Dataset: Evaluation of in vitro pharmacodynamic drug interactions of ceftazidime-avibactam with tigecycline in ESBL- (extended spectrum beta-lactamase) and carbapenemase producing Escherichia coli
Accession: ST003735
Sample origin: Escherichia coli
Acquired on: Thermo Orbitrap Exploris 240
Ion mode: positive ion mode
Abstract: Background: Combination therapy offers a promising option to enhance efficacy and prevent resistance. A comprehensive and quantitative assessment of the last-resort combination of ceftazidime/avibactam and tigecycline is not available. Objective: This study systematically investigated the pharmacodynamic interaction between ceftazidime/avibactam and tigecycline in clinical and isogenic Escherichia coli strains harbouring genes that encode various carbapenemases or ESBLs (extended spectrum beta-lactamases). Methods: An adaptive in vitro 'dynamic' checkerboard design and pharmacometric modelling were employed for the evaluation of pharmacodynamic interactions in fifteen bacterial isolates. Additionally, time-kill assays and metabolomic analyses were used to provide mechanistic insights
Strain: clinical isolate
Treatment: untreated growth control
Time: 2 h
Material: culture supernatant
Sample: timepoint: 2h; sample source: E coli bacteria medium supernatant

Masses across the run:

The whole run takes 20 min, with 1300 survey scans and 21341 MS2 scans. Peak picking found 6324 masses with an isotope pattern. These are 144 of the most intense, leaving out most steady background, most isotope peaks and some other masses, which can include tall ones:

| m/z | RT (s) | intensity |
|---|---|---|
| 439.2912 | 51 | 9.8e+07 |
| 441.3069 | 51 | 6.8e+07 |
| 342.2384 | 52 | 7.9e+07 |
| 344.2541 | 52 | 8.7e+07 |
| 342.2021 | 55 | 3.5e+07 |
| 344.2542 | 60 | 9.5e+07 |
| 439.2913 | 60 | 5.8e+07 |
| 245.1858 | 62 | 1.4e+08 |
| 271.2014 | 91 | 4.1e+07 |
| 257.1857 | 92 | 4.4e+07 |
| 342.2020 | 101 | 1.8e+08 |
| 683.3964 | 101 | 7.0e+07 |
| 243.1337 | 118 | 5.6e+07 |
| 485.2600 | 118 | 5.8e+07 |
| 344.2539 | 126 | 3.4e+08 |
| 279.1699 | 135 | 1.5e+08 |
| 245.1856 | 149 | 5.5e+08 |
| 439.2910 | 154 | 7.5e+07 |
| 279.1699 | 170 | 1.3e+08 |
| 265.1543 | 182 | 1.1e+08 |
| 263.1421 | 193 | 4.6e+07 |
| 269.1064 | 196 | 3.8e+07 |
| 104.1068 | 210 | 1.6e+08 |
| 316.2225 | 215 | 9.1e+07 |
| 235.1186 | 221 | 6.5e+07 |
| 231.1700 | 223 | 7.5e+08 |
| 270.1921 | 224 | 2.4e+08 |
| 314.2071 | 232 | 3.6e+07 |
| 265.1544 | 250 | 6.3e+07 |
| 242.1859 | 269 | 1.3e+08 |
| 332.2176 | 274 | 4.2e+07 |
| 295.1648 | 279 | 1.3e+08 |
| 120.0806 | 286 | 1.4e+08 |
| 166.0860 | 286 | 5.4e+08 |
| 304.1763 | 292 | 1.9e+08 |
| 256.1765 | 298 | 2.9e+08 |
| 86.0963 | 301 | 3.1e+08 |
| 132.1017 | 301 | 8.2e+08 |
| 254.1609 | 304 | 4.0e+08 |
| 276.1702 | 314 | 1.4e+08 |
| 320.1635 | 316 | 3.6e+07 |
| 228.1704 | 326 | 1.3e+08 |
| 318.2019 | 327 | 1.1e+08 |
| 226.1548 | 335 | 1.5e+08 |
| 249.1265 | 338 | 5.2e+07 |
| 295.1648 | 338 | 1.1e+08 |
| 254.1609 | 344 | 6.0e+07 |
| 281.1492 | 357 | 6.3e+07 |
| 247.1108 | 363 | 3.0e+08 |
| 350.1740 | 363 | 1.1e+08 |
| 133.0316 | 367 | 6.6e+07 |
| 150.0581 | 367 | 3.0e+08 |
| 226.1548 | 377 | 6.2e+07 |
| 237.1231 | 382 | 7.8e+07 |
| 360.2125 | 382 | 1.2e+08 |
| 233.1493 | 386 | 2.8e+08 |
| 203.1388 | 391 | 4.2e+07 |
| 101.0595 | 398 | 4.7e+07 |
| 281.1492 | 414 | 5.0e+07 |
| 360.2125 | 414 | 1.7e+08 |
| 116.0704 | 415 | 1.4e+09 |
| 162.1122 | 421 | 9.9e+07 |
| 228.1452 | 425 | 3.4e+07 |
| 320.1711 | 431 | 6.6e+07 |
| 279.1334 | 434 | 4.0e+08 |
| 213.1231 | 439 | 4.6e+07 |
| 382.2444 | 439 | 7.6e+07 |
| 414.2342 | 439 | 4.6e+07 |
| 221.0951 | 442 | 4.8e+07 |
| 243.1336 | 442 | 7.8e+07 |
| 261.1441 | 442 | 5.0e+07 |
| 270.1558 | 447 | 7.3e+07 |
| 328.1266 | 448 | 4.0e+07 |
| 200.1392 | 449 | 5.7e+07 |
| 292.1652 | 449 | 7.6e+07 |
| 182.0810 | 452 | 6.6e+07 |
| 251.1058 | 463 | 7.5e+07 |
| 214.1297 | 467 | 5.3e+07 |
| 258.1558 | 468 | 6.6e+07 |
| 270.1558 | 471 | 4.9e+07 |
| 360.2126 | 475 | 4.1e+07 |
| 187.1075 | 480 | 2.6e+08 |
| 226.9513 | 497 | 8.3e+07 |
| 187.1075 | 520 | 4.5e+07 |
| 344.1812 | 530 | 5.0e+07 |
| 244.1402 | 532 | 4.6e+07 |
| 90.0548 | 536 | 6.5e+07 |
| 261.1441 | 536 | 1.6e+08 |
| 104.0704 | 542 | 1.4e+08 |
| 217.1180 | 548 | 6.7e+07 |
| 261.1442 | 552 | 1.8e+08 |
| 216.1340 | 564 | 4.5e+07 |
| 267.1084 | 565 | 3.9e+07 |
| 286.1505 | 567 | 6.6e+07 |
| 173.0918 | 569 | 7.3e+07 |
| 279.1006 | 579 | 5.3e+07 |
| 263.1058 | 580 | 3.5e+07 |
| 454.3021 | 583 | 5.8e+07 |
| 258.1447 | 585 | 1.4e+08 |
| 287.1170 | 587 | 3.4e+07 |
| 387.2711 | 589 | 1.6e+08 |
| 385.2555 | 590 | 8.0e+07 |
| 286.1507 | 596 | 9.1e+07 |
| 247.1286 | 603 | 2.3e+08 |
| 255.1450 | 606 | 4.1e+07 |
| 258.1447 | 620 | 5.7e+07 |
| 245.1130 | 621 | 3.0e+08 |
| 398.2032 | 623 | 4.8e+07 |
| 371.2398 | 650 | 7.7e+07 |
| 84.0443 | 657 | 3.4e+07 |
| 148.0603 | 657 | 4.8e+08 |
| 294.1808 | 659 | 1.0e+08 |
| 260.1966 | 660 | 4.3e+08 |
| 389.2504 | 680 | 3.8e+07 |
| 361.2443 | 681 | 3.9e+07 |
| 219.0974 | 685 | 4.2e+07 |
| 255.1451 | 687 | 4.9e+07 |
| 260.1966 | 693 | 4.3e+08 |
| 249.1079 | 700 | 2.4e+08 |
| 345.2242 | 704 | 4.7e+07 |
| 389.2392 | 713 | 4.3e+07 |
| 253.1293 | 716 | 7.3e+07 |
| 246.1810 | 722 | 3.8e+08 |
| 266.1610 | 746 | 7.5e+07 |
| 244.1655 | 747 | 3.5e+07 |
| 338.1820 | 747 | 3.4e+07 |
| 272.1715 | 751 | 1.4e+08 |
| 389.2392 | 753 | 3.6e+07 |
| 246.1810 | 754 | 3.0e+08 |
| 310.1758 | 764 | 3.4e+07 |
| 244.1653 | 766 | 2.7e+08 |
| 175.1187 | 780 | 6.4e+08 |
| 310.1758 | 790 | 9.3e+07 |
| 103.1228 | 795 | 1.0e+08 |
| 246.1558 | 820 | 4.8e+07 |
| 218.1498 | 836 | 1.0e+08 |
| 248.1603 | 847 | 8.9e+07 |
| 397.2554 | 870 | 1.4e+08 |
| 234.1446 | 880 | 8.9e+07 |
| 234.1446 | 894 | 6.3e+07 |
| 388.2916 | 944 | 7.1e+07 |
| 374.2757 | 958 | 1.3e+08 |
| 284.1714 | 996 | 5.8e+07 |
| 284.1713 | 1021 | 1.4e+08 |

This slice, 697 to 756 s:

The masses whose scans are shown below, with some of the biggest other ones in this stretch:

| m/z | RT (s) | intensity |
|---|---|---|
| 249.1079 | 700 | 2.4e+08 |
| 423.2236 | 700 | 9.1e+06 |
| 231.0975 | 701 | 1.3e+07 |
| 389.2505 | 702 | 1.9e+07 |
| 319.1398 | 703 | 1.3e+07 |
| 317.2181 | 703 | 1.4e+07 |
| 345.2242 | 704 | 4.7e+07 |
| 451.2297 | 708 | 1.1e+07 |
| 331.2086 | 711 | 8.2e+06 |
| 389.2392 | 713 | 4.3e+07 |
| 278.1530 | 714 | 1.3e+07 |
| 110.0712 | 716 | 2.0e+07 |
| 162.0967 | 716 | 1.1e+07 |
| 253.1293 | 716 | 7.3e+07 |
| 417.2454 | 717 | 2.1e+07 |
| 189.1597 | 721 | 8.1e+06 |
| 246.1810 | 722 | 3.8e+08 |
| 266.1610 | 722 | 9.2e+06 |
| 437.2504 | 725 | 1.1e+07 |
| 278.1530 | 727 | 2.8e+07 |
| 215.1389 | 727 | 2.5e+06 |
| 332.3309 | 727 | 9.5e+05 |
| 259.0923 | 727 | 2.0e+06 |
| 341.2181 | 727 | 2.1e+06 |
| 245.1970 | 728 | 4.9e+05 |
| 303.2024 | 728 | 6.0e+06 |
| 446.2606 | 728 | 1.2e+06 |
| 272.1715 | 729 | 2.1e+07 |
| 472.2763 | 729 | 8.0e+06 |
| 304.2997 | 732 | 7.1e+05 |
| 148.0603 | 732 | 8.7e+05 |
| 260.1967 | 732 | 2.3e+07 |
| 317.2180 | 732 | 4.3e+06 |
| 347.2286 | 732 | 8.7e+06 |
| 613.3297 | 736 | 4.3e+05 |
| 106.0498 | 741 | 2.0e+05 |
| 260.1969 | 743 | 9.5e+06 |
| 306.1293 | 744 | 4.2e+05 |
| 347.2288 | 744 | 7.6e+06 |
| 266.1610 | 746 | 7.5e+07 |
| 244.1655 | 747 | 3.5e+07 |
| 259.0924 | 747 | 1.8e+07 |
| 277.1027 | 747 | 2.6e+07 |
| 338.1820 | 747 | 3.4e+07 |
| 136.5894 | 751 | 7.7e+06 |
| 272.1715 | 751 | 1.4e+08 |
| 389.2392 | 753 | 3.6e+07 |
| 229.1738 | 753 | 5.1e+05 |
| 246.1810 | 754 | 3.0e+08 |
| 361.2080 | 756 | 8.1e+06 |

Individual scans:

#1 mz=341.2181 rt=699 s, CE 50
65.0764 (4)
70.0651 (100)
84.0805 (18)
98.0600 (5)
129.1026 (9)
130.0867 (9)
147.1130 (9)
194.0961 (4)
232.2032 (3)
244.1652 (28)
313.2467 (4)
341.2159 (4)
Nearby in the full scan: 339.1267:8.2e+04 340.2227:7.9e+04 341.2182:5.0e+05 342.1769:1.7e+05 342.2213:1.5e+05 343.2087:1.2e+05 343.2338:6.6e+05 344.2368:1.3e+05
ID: prolylprolyllysine, C16H28N4O4, [M+H]+, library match (level 2). SMILES NCCCCC(NC(=O)C1CCCN1C(=O)C1CCCN1)C(=O)O.
Peak formulas, by exact mass:
- 70.0651 C4H8N+ pyrrolinium (proline/pyrrolidine immonium)
- 84.0805 C5H10N+
- 98.0600 C5H8NO+ (piece *C(=O)C1CCCN1)
- 129.1026 C6H13N2O+
- 130.0867 C6H12NO2+ (piece *C(CCCCN)C(=O)O)
- 147.1130 C6H15N2O2+ (piece *NC(CCCCN)C(=O)O)
- 244.1652 C11H22N3O3+ (piece *N1CCCC1C(=O)NC(CCCCN)C(=O)O)
- 341.2159 C16H29N4O4+ (precursor)

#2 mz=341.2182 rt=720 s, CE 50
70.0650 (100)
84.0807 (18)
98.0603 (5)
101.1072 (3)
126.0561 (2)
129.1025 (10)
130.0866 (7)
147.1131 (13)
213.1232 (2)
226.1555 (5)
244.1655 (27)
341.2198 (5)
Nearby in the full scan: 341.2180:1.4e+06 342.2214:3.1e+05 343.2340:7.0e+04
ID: prolylprolyllysine, C16H28N4O4, [M+H]+, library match (level 2). SMILES NCCCCC(NC(=O)C1CCCN1C(=O)C1CCCN1)C(=O)O.
Peak formulas, by exact mass:
- 70.0650 C4H8N+ pyrrolinium (proline/pyrrolidine immonium)
- 84.0807 C5H10N+
- 98.0603 C5H8NO+ (piece *C(=O)C1CCCN1)
- 101.1072 C5H13N2+
- 129.1025 C6H13N2O+
- 130.0866 C6H12NO2+ (piece *C(CCCCN)C(=O)O)
- 147.1131 C6H15N2O2+ (piece *NC(CCCCN)C(=O)O)
- 213.1232 C10H17N2O3+
- 226.1555 C11H20N3O2+
- 244.1655 C11H22N3O3+ (piece *N1CCCC1C(=O)NC(CCCCN)C(=O)O)
- 341.2198 C16H29N4O4+ (precursor)

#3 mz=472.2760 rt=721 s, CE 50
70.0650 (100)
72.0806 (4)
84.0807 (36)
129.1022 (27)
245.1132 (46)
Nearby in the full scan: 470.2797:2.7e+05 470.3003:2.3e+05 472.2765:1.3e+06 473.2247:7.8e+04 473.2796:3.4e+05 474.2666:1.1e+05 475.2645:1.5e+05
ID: Composition C21H38N5O7+; not identified further.
Peak formulas, by exact mass:
- 70.0650 C4H8N+
- 84.0807 C5H10N+
- 129.1022 C6H13N2O+
- 245.1132 C10H17N2O5+

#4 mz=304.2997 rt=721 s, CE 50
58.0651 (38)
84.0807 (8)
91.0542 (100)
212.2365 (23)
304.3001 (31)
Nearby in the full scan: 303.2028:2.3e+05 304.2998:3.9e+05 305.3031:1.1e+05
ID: Benzododecinium, CCCCCCCCCCCC[N+](C)(C)Cc1ccccc1 or a close isomer (C21H38N, [M]+). Class: Benzene and substituted derivatives.
Peak formulas, by exact mass:
- 58.0651 C3H8N+
- 84.0807 C5H10N+
- 91.0542 C7H7+
- 212.2365 C14H30N+ loss of C7H8
- 304.3001 C21H38N+ (precursor)

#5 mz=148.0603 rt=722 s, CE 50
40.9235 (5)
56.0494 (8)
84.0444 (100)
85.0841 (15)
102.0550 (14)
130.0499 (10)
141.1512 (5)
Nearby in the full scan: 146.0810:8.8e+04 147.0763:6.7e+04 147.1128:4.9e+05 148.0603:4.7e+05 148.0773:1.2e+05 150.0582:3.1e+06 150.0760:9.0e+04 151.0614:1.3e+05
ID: Composition C5H10NO4+; not identified further. Class: Carboxylic acids and derivatives. Possibly formed in the source.
Peak formulas, by exact mass:
- 56.0494 C3H6N+ loss of C2H4O4
- 84.0444 C4H6NO+ loss of CH2O2 + H2O
- 102.0550 C4H8NO2+ loss of CH2O2
- 130.0499 C5H8NO3+ loss of H2O

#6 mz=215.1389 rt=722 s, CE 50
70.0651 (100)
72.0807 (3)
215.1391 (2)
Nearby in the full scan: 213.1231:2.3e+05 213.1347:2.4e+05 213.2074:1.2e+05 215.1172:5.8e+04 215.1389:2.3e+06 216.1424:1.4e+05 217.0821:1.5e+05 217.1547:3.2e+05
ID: [M+H]+, C10H18N2O3, CC(C)C(NC(=O)C1CCCN1)C(=O)O, H-Pro-Val-OH [level 2].
Peak formulas, by exact mass:
- 70.0651 C4H8N+ pyrrolinium (proline/pyrrolidine immonium)
- 72.0807 C4H10N+ valine immonium
- 215.1391 C10H19N2O3+ (precursor)

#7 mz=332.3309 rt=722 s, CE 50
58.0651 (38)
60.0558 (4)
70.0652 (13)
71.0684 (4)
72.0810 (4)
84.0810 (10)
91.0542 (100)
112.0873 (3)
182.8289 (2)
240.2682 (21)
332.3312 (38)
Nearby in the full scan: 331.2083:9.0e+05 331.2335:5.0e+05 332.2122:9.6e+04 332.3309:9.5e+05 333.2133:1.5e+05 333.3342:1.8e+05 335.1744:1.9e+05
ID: Composition C23H42N+; not identified further.
Peak formulas, by exact mass:
- 58.0651 C3H8N+
- 70.0652 C4H8N+
- 84.0810 C5H10N+
- 91.0542 C7H7+
- 240.2682 C16H34N+ loss of C7H8
- 332.3312 C23H42N+ (precursor)

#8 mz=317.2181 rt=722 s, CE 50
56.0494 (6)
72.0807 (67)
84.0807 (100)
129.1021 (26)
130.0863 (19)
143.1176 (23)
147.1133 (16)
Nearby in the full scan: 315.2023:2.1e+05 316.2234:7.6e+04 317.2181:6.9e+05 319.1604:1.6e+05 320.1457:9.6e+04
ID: Ion C14H29N4O4+, likely [M+H]+ of C14H28N4O4; structure open. Class: Polypeptides.
Peak formulas, by exact mass:
- 56.0494 C3H6N+
- 72.0807 C4H10N+
- 84.0807 C5H10N+
- 129.1021 C6H13N2O+
- 130.0863 C6H12NO2+
- 143.1176 C7H15N2O+
- 147.1133 C6H15N2O2+
Ranked candidates for C14H28N4O4 [M+H]+:
- alanylvalyllysine, CC(N)C(=O)NC(C(=O)NC(CCCCN)C(=O)O)C(C)C 15%
- other 85%

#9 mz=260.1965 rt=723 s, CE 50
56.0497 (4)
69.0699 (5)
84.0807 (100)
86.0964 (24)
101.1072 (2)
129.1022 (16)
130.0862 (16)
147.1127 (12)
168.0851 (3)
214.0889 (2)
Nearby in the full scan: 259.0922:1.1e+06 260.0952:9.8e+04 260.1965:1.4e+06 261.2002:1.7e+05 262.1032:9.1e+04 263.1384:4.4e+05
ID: C12H25N3O3, seen as [M+H]+. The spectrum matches H-Lys-Leu-OH, NCCCCC(N)C(=O)NC(CC(C)C)C(=O)O (MSI level 2). Alternative with the same formula: isoleucyl-lysine (CCC(C)C(N)C(=O)NC(CCCCN)C(=O)O).
Peak formulas, by exact mass:
- 56.0497 C3H6N+
- 84.0807 C5H10N+
- 86.0964 C5H12N+
- 101.1072 C5H13N2+
- 129.1022 C6H13N2O+
- 130.0862 C6H12NO2+
- 147.1127 C6H15N2O2+

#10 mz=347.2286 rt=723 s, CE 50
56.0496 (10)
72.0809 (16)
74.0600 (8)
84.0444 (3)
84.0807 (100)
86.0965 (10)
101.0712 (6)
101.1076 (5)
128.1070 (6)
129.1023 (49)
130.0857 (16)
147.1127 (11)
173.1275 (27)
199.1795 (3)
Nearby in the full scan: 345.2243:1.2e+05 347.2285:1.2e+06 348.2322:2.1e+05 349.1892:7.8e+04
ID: Ion C15H31N4O5+, likely [M+H]+ of C15H30N4O5; structure open.
Peak formulas, by exact mass:
- 56.0496 C3H6N+
- 72.0809 C4H10N+
- 74.0600 C3H8NO+
- 84.0807 C5H10N+
- 86.0965 C5H12N+
- 101.0712 C4H9N2O+
- 101.1076 C5H13N2+
- 128.1070 C7H14NO+
- 129.1023 C6H13N2O+
- 130.0857 C6H12NO2+
- 147.1127 C6H15N2O2+
- 173.1275 C8H17N2O2+
Ranked candidates for C15H30N4O5 [M+H]+:
- threonylvalyllysine, CC(C)C(NC(=O)C(N)C(C)O)C(=O)NC(CCCCN)C(=O)O 49%
- other 51%

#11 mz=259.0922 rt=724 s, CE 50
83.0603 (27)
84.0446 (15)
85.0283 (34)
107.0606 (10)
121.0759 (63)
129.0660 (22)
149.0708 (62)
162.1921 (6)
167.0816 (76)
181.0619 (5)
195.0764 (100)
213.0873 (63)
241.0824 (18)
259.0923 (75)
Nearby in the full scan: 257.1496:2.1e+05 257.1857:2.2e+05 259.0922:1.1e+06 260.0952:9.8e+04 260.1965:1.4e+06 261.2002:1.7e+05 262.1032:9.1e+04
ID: Ion C10H15N2O6+, likely [M+H]+ of C10H14N2O6; structure open.
Peak formulas, by exact mass:
- 83.0603 C4H7N2+
- 84.0446 C4H6NO+
- 85.0283 C4H5O2+
- 107.0606 C6H7N2+
- 121.0759 C7H9N2+
- 129.0660 C5H9N2O2+
- 149.0708 C8H9N2O+
- 167.0816 C8H11N2O2+ loss of C2H4O4
- 195.0764 C9H11N2O3+ loss of CH2O2 + H2O
- 213.0873 C9H13N2O4+ loss of CH2O2
- 241.0824 C10H13N2O5+ loss of H2O
- 259.0923 C10H15N2O6+ (precursor)
Ranked candidates for C10H14N2O6 [M+H]+:
- O=C(O)CCC1N=C(O)C(CCC(=O)O)N=C1O 23%
- N#CCCC(NC(CCC(=O)O)C(=O)O)C(=O)O (in silico) 3%
- other 74%

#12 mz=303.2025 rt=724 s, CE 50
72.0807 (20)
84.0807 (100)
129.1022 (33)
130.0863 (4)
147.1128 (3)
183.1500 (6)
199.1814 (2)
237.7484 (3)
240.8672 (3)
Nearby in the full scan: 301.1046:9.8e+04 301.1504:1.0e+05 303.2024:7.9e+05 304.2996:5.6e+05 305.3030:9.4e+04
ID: Ion C13H27N4O4+, likely [M+H]+ of C13H26N4O4; structure open.
Peak formulas, by exact mass:
- 72.0807 C4H10N+
- 84.0807 C5H10N+
- 129.1022 C6H13N2O+
- 130.0863 C6H12NO2+
- 183.1500 C10H19N2O+
Ranked candidates for C13H26N4O4 [M+H]+:
- Lys-Val-Gly, CC(C)C(NC(=O)C(N)CCCCN)C(=O)NCC(=O)O 10%
- glycylvalyllysine, CC(C)C(NC(=O)CN)C(=O)NC(CCCCN)C(=O)O 9%
- other 81%

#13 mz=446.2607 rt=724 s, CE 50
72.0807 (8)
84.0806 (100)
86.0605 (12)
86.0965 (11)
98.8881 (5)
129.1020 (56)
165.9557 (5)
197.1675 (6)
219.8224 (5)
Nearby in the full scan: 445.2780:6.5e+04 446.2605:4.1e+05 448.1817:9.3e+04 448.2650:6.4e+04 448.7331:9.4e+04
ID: Ion C19H36N5O7+, likely [M+H]+ of C19H35N5O7; structure open.
Peak formulas, by exact mass:
- 72.0807 C4H10N+
- 84.0806 C5H10N+
- 86.0605 C4H8NO+
- 86.0965 C5H12N+
- 129.1020 C6H13N2O+

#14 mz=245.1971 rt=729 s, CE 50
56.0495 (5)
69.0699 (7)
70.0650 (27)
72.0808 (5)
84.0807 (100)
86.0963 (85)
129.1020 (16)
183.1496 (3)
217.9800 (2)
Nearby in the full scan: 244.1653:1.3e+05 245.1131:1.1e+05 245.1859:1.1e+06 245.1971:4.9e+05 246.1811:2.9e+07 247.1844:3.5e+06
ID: Composition C11H25N4O2+; not identified further.
Peak formulas, by exact mass:
- 56.0495 C3H6N+
- 69.0699 C5H9+
- 70.0650 C4H8N+
- 72.0808 C4H10N+
- 84.0807 C5H10N+
- 86.0963 C5H12N+
- 129.1020 C6H13N2O+

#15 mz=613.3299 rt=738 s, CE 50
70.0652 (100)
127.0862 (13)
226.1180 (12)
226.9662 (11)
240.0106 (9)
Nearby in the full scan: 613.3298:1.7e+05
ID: By mass alone: 127.0862 C6H11N2O+, 70.0652 C4H8N+. Often a marker: 70.0652 (proline immonium); isomers are possible. Formula: undetermined. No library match.

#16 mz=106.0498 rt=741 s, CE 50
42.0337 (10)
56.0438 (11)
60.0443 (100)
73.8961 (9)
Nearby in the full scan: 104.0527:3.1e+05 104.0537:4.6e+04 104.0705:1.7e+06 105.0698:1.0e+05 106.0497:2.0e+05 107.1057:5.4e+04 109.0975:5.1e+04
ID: Ion C3H8NO3+, likely [M+H]+ of C3H7NO3; structure open.
Peak formulas, by exact mass:
- 42.0337 C2H4N+ loss of CH2O2 + H2O
- 60.0443 C2H6NO+ loss of CH2O2
Ranked candidates for C3H7NO3 [M+H]+:
- SERINE, NC(CO)C(=O)O 43%
- other 57%

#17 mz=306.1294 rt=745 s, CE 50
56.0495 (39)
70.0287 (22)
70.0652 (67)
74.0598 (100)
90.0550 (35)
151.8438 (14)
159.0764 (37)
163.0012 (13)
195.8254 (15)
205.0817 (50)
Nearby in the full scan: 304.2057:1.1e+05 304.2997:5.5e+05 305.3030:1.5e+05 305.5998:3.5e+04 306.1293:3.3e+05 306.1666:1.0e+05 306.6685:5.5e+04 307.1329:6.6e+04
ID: Ion C11H20N3O7+, likely [M+H]+ of C11H19N3O7; structure open.
Peak formulas, by exact mass:
- 56.0495 C3H6N+
- 70.0287 C3H4NO+
- 70.0652 C4H8N+
- 74.0598 C3H8NO+
- 90.0550 C3H8NO2+
- 159.0764 C6H11N2O3+
- 205.0817 C7H13N2O5+

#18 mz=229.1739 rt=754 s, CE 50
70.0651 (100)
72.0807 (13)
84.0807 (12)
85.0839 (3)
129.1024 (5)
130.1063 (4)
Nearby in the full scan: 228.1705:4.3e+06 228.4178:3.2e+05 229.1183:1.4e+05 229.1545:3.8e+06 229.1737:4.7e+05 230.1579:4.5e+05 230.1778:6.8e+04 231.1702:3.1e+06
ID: Ion C11H22N3O2+, likely [M+H]+ of C11H21N3O2; structure open. What was isolated is the M+1 isotope of that ion. The spectrum may be mixed.

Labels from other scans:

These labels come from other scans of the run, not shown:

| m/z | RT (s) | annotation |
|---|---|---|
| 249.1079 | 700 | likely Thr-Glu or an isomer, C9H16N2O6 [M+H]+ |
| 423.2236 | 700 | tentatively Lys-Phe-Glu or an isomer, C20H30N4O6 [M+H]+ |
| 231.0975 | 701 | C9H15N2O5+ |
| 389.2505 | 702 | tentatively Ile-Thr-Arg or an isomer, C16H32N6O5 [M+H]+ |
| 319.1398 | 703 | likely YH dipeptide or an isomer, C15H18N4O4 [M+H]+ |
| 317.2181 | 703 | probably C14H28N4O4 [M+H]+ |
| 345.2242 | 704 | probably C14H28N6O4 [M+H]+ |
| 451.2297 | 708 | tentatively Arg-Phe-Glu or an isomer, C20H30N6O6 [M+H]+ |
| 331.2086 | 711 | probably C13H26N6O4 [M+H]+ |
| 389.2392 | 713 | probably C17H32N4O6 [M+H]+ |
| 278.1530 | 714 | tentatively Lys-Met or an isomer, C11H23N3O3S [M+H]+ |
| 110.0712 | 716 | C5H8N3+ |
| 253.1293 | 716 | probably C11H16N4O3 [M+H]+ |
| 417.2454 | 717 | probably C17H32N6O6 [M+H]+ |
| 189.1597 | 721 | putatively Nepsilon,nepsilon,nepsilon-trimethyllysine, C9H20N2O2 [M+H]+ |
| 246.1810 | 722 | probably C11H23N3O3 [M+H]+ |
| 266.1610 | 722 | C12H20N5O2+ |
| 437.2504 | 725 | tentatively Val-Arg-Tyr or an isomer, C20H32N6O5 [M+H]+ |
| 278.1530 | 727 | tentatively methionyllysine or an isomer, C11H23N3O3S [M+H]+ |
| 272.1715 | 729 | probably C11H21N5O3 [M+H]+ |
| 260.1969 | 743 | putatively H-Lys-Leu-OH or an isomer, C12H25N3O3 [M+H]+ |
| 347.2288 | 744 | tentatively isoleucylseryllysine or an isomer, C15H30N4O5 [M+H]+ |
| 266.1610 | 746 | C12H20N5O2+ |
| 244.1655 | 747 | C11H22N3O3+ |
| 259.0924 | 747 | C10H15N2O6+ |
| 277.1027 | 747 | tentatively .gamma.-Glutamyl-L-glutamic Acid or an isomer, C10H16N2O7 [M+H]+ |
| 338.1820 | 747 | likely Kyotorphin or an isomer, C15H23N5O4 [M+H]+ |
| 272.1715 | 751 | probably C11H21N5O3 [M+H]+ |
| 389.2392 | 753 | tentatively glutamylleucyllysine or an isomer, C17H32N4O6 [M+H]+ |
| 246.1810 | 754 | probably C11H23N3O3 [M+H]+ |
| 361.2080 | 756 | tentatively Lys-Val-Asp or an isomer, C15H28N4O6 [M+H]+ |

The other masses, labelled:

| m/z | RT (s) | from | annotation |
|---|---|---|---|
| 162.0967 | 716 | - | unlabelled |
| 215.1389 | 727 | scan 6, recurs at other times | putatively H-Pro-Val-OH, C10H18N2O3 [M+H]+ (perhaps background, or a peak's tail) |
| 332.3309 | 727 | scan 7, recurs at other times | C23H42N+ (perhaps background, or a peak's tail) |
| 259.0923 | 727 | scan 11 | probably C10H14N2O6 [M+H]+ |
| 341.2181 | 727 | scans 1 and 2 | putatively prolylprolyllysine, C16H28N4O4 [M+H]+ |
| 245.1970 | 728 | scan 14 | C11H25N4O2+ |
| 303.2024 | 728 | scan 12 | probably C13H26N4O4 [M+H]+ |
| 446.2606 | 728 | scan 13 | probably C19H35N5O7 [M+H]+ |
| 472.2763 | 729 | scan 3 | C21H38N5O7+ |
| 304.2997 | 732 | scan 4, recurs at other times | Benzododecinium or an isomer, C21H38N [M]+, usually a lab contaminant (perhaps background, or a peak's tail) |
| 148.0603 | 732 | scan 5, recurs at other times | C5H10NO4+ (perhaps background, or a peak's tail) |
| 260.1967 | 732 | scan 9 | putatively H-Lys-Leu-OH or an isomer, C12H25N3O3 [M+H]+ |
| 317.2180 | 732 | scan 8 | probably C14H28N4O4 [M+H]+ |
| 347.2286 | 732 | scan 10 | probably C15H30N4O5 [M+H]+ |
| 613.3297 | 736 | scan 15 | unlabelled |
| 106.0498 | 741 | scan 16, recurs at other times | probably C3H7NO3 [M+H]+ (perhaps background, or a peak's tail) |
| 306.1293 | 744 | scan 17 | probably C11H19N3O7 [M+H]+ |
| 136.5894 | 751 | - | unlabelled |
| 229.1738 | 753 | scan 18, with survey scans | probably an isotope peak of 228.1706 |